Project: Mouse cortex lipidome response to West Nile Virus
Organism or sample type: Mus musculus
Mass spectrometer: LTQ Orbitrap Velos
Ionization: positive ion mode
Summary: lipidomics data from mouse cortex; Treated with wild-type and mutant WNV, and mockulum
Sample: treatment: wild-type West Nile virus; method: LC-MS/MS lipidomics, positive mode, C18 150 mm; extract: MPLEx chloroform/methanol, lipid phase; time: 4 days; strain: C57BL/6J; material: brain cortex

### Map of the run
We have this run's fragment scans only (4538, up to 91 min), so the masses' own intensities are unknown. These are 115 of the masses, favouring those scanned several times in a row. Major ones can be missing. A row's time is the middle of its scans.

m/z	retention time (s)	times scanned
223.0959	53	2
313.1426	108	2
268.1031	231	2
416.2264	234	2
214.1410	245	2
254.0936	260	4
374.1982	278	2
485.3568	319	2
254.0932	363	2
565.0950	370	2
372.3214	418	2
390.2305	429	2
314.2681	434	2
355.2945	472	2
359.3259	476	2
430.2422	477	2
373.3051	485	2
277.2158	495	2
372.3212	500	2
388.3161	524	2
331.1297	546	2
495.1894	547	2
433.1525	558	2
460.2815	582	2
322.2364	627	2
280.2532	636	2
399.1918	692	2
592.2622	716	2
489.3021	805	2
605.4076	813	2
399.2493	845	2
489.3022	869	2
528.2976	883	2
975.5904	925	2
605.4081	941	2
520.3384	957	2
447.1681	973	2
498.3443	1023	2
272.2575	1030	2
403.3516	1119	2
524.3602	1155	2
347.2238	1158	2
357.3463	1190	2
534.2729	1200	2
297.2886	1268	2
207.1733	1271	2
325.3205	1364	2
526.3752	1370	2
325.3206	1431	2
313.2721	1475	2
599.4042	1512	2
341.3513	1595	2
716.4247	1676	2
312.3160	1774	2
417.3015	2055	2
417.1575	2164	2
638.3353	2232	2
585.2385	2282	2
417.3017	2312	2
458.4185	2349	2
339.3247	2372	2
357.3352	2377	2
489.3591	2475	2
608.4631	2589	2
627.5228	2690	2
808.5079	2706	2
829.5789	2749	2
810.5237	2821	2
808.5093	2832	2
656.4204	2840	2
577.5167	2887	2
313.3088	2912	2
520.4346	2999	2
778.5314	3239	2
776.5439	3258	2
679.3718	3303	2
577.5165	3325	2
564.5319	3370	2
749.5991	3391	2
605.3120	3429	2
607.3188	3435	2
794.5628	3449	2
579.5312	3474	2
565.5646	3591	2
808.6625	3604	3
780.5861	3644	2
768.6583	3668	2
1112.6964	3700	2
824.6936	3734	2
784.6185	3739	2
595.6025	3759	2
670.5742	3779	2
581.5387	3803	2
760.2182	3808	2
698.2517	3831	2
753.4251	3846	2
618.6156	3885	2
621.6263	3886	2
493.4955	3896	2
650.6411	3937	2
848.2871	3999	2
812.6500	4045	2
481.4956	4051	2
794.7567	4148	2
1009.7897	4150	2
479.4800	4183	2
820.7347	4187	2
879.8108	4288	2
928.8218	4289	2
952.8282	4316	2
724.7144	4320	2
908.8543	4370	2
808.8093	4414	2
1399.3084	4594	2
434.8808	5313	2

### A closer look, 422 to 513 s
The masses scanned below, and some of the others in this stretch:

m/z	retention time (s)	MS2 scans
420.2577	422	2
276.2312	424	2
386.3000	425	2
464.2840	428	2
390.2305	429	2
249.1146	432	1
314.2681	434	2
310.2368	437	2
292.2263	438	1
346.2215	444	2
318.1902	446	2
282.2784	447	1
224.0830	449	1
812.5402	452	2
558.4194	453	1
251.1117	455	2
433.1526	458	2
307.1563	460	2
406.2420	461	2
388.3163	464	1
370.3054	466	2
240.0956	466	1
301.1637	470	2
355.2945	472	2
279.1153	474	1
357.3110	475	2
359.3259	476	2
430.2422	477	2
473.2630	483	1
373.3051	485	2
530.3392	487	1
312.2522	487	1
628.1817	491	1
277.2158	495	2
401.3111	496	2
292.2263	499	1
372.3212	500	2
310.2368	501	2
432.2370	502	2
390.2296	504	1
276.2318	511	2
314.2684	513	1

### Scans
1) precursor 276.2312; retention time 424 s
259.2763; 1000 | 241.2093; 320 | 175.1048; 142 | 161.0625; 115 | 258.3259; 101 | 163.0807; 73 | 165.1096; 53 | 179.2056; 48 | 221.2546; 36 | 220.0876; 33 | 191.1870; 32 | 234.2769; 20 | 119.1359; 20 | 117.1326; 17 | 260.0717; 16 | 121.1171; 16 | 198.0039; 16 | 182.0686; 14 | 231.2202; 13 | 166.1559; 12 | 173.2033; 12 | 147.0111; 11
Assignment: Composition C18H30NO+; not identified further. This scan alone may not settle the call. Much of the strong signal is not assigned to this ion.

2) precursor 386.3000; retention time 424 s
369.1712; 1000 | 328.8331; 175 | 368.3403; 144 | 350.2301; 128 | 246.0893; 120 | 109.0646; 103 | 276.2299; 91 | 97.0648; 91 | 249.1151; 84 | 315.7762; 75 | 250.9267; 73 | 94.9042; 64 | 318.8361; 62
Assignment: Fragments with one fitting formula: 109.0646 C7H9O+, 97.0648 C6H9O+.

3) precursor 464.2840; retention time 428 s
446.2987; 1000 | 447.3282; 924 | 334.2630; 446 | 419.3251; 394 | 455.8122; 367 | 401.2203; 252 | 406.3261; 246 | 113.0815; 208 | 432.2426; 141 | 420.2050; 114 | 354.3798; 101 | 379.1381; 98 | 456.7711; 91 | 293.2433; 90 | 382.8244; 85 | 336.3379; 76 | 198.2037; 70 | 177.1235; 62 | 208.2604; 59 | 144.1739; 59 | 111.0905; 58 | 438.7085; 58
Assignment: Fragments with one fitting formula: 144.1739 C9H22N+, 113.0815 C4H9N4+.

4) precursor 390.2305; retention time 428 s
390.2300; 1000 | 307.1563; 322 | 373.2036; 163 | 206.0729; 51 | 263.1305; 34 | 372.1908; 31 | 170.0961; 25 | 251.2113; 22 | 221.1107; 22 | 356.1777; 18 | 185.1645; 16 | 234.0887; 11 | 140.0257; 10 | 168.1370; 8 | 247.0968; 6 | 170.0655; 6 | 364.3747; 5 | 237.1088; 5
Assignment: Precursor loses NH3 to 373.2036. Fragments with one fitting formula: 170.0961 C12H12N+. Candidate ion formulas, none certain: C19H36NO5S+ 0.15; C22H33ClN3O+ 0.13.

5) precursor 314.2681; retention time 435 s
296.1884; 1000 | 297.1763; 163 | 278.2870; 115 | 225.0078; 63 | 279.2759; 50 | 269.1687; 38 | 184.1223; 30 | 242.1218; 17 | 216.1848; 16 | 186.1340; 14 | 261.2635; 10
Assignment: Best ion formula, uncertain: C18H36NO3+. Much of the strong signal is not assigned to this ion.

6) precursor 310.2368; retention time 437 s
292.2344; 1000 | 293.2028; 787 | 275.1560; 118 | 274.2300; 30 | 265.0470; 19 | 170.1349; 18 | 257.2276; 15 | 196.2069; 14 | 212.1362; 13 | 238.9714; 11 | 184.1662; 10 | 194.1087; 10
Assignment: Composition C18H32NO3+; not identified further. This scan alone may not settle the call. Much of the strong signal is not assigned to this ion.

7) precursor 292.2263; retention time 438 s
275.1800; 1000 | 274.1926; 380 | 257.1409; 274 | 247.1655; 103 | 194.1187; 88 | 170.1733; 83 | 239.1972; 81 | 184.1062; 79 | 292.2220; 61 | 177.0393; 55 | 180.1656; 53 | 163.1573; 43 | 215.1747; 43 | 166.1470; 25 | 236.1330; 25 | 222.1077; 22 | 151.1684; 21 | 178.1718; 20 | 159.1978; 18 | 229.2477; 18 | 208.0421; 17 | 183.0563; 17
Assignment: Best ion formula, uncertain: C18H30NO2+. Much of the strong signal is not assigned to this ion.

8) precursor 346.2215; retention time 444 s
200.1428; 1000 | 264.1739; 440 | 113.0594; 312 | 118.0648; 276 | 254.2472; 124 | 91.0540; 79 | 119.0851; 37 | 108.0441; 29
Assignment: Best ion formula, uncertain: C17H32NO6+. The call may need more than this one scan. Confidence 0.65.
Peaks: 200.1428 = C14H18N+; 113.0594 = C6H9O2+; 91.0540 = C7H7+

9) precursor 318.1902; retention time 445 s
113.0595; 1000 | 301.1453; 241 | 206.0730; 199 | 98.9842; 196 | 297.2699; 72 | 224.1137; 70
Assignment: Best ion formula, uncertain: C15H28NO6+. This scan alone may not settle the call. Confidence 0.69.
Peaks: 113.0595 = C6H9O2+

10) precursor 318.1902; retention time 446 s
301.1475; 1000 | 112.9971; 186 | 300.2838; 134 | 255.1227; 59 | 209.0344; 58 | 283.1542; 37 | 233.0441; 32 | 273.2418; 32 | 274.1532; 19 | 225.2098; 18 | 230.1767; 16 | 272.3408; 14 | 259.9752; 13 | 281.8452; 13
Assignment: Best ion formula, uncertain: C15H28NO6+. This scan alone may not settle the call. Much of the strong signal is not assigned to this ion.

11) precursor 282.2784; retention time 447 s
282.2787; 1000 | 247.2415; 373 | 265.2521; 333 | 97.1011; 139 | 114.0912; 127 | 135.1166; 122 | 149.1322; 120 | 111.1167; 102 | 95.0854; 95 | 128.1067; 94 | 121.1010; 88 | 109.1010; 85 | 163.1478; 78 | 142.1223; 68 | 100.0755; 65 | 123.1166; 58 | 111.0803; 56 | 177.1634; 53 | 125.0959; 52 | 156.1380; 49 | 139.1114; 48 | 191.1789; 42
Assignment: Tentatively the lipid FA 18:1 amide (C18H35NO, [M+H]+). Confidence 0.53.
Peaks: 282.2787 = precursor; 265.2521 = C18H33O+ loss of NH3; 247.2415 = C18H31+ loss of H2O + NH3; 156.1380 = C9H18NO+; 149.1322 = C11H17+; 142.1223 = C8H16NO+; 139.1114 = C9H15O+; 135.1166 = C10H15+; 128.1067 = C7H14NO+; 125.0959 = C8H13O+; 123.1166 = C9H15+; 121.1010 = C9H13+; 114.0912 = C6H12NO+; 111.1167 = C8H15+; 111.0803 = C7H11O+; 109.1010 = C8H13+; 100.0755 = C5H10NO+; 97.1011 = C7H13+; 95.0854 = C7H11+

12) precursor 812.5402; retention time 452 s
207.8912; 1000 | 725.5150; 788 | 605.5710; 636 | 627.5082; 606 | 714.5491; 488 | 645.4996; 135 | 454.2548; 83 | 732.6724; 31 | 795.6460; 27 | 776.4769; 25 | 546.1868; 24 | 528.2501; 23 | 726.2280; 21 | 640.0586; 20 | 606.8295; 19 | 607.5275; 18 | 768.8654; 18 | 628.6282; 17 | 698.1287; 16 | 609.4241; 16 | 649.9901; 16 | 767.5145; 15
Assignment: Best ion formula, uncertain: C44H79NO10P+.

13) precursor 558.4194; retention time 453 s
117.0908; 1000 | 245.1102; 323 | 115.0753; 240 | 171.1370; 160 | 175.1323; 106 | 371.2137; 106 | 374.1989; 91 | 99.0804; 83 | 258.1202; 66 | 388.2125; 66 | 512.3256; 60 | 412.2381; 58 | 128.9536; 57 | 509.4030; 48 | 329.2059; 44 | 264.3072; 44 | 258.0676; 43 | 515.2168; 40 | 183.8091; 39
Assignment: Tentatively PPG (9), CC(O)COC(C)COC(C)COC(C)COC(C)COC(C)COC(C)COC(C)COC(C)CO (C27H56O10, [M+NH4]+). Confidence 0.62. Class: Organooxygen compounds. This scan alone may not settle the call.
Peaks: 175.1323 = C9H19O3+; 171.1370 = C10H19O2+; 117.0908 = C6H13O2+; 115.0753 = C6H11O2+; 99.0804 = C6H11O+
Candidates for C27H56O10 [M+NH4]+, with the chance of each: 62% PPG (9), CC(O)COC(C)COC(C)COC(C)COC(C)COC(C)COC(C)COC(C)COC(C)CO; 38% other

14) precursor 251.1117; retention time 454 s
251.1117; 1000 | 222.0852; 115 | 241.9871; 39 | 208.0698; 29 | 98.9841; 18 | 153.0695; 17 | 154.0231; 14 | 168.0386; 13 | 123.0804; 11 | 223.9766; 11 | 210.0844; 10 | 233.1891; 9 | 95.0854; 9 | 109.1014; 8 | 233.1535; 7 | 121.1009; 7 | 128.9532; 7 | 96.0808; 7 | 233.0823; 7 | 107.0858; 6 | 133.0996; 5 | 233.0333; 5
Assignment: Fragments with one fitting formula: 123.0804 C8H11O+, 121.1009 C9H13+, 109.1014 C8H13+, 96.0808 C6H10N+, 95.0854 C7H11+.

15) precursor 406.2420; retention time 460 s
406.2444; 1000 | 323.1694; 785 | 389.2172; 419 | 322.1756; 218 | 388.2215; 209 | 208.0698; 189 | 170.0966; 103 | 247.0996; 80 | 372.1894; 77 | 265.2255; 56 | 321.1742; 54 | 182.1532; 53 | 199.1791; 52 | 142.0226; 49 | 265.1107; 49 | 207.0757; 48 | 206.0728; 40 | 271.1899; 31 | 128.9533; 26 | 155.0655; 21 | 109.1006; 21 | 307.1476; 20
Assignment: Precursor loses NH3 to 389.2172. Fragments with one fitting formula: 170.0966 C12H12N+.

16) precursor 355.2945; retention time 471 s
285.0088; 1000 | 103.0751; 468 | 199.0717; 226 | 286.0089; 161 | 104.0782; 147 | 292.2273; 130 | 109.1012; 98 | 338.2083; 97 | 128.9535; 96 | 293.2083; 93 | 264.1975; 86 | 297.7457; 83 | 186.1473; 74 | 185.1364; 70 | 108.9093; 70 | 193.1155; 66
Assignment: Likely siloxane background ion. Confidence 0.95.

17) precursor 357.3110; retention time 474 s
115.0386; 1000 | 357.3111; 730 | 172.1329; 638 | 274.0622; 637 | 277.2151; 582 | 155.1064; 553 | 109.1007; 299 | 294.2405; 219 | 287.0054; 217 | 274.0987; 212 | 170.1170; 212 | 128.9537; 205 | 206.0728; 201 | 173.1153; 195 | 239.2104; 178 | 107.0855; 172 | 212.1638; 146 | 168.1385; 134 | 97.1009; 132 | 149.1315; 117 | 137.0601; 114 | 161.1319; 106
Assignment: Fragments with one fitting formula: 172.1329 C9H18NO2+, 168.1385 C10H18NO+, 155.1064 C9H15O2+, 149.1315 C11H17+, 137.0601 C8H9O2+, 115.0386 C5H7O3+, 109.1007 C8H13+, 107.0855 C8H11+, 97.1009 C7H13+.

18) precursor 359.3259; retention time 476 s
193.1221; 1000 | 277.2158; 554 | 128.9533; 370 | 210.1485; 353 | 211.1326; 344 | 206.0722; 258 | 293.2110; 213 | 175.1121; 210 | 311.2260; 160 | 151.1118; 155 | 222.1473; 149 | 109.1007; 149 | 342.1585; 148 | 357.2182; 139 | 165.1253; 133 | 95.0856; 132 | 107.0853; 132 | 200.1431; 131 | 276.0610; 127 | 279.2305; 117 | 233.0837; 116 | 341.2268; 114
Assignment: Fragments with one fitting formula: 151.1118 C10H15O+, 109.1007 C8H13+, 107.0853 C8H11+, 95.0856 C7H11+.

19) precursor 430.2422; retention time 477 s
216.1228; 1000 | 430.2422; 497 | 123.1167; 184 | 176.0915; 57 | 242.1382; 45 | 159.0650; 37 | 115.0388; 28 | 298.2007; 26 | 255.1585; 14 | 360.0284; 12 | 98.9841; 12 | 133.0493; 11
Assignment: Tentatively COC(=O)CCC(=O)OCCN1C(C)(C)CC(OC(=O)CCC(=O)OC)CC1(C)C (C21H35NO8, [M+H]+). Confidence 0.69. Class: Carboxylic acids and derivatives.
Peaks: 430.2422 = precursor; 242.1382 = C12H20NO4+; 216.1228 = C10H18NO4+; 176.0915 = C7H14NO4+; 123.1167 = C9H15+
Candidates for C21H35NO8 [M+H]+, with the chance of each: 69% COC(=O)CCC(=O)OCCN1C(C)(C)CC(OC(=O)CCC(=O)OC)CC1(C)C; 3% CC1(C)CC(OC(=O)CCCC(=O)O)CC(C)(C)N1CCOC(=O)CCCC(=O)O (in silico); 28% other

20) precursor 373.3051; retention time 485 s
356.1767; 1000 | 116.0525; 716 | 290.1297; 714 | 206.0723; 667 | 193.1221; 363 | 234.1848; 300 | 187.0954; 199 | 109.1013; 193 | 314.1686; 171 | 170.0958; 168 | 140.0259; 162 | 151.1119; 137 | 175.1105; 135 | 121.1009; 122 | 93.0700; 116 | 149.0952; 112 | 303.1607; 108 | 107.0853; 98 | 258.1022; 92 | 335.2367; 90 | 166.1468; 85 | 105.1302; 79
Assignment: Fragments with one fitting formula: 170.0958 C12H12N+, 151.1119 C10H15O+, 121.1009 C9H13+, 109.1013 C8H13+, 107.0853 C8H11+, 93.0700 C7H9+.

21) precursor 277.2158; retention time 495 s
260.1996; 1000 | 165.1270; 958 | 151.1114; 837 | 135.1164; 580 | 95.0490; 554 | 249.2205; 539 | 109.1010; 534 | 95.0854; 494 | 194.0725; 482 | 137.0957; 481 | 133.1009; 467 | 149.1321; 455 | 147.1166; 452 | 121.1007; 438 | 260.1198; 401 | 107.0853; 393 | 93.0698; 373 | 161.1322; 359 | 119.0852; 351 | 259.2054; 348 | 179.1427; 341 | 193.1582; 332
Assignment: Composition C18H29O2+; not identified further. Confidence 1.00.
Peaks: 259.2054 = C18H27O+ loss of H2O; 249.2205 = C17H29O+ loss of CO; 193.1582 = C13H21O+ loss of C5H8O; 179.1427 = C12H19O+ loss of C6H10O; 165.1270 = C11H17O+; 161.1322 = C12H17+; 151.1114 = C10H15O+; 149.1321 = C11H17+; 147.1166 = C11H15+; 137.0957 = C9H13O+; 135.1164 = C10H15+; 133.1009 = C10H13+; 121.1007 = C9H13+; 119.0852 = C9H11+; 109.1010 = C8H13+; 107.0853 = C8H11+; 95.0854 = C7H11+; 95.0490 = C6H7O+; 93.0698 = C7H9+

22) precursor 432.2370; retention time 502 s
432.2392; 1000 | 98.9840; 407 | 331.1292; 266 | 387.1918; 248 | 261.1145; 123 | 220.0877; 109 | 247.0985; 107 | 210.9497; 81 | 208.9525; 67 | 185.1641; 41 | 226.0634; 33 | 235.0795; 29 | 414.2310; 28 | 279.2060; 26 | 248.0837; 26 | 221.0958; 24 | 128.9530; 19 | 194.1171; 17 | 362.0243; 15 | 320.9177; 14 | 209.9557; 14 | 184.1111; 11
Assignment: Best ion formula, uncertain: C24H34NO6+. This scan alone may not settle the call.

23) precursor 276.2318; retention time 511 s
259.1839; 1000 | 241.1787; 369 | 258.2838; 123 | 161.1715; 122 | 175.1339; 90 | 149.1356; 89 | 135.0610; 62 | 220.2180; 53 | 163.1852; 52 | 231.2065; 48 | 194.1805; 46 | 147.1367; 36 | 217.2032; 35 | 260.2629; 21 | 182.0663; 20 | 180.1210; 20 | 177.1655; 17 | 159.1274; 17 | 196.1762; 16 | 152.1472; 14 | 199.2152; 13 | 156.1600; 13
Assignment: Composition C18H30NO+; not identified further. This scan alone may not settle the call. Much of the strong signal is not assigned to this ion.

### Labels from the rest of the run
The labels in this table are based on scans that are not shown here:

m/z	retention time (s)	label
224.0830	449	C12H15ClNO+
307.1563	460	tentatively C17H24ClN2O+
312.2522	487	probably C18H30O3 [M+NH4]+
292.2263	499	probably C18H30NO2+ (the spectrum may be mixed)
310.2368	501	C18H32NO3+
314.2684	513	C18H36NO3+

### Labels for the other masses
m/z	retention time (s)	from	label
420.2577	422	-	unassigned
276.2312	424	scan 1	probably C18H30NO+ (the spectrum may be mixed)
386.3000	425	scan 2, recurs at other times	unassigned (perhaps background, or a peak's tail)
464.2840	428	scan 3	unassigned
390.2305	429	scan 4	unassigned
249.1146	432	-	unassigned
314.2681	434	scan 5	tentatively C18H36NO3+ (the spectrum may be mixed)
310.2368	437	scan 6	probably C18H32NO3+ (the spectrum may be mixed)
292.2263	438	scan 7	tentatively C18H30NO2+ (the spectrum may be mixed)
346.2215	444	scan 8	tentatively C17H32NO6+
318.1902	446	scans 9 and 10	tentatively C15H28NO6+
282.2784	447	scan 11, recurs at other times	tentatively FA 18:1 amide, C18H35NO [M+H]+, usually a lab contaminant (perhaps background, or a peak's tail)
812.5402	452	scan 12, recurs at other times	tentatively C44H79NO10P+ (perhaps background, or a peak's tail)
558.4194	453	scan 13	tentatively PPG (9), C27H56O10 [M+NH4]+, usually a lab contaminant
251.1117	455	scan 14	unassigned
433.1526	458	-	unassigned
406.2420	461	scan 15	unassigned
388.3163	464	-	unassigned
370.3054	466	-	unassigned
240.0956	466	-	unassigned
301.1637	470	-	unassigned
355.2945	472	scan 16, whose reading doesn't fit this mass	unassigned
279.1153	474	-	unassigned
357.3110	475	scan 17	unassigned
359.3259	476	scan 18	unassigned
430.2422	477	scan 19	tentatively COC(=O)CCC(=O)OCCN1C(C)(C)CC(OC(=O)CCC(=O)OC)CC1(C)C, C21H35NO8 [M+H]+, usually a lab contaminant
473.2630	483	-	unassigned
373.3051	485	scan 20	unassigned
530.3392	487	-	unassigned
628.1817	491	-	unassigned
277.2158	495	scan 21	C18H29O2+
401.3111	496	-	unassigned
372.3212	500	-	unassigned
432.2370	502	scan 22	tentatively C24H34NO6+
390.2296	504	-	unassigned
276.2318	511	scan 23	probably C18H30NO+ (the spectrum may be mixed)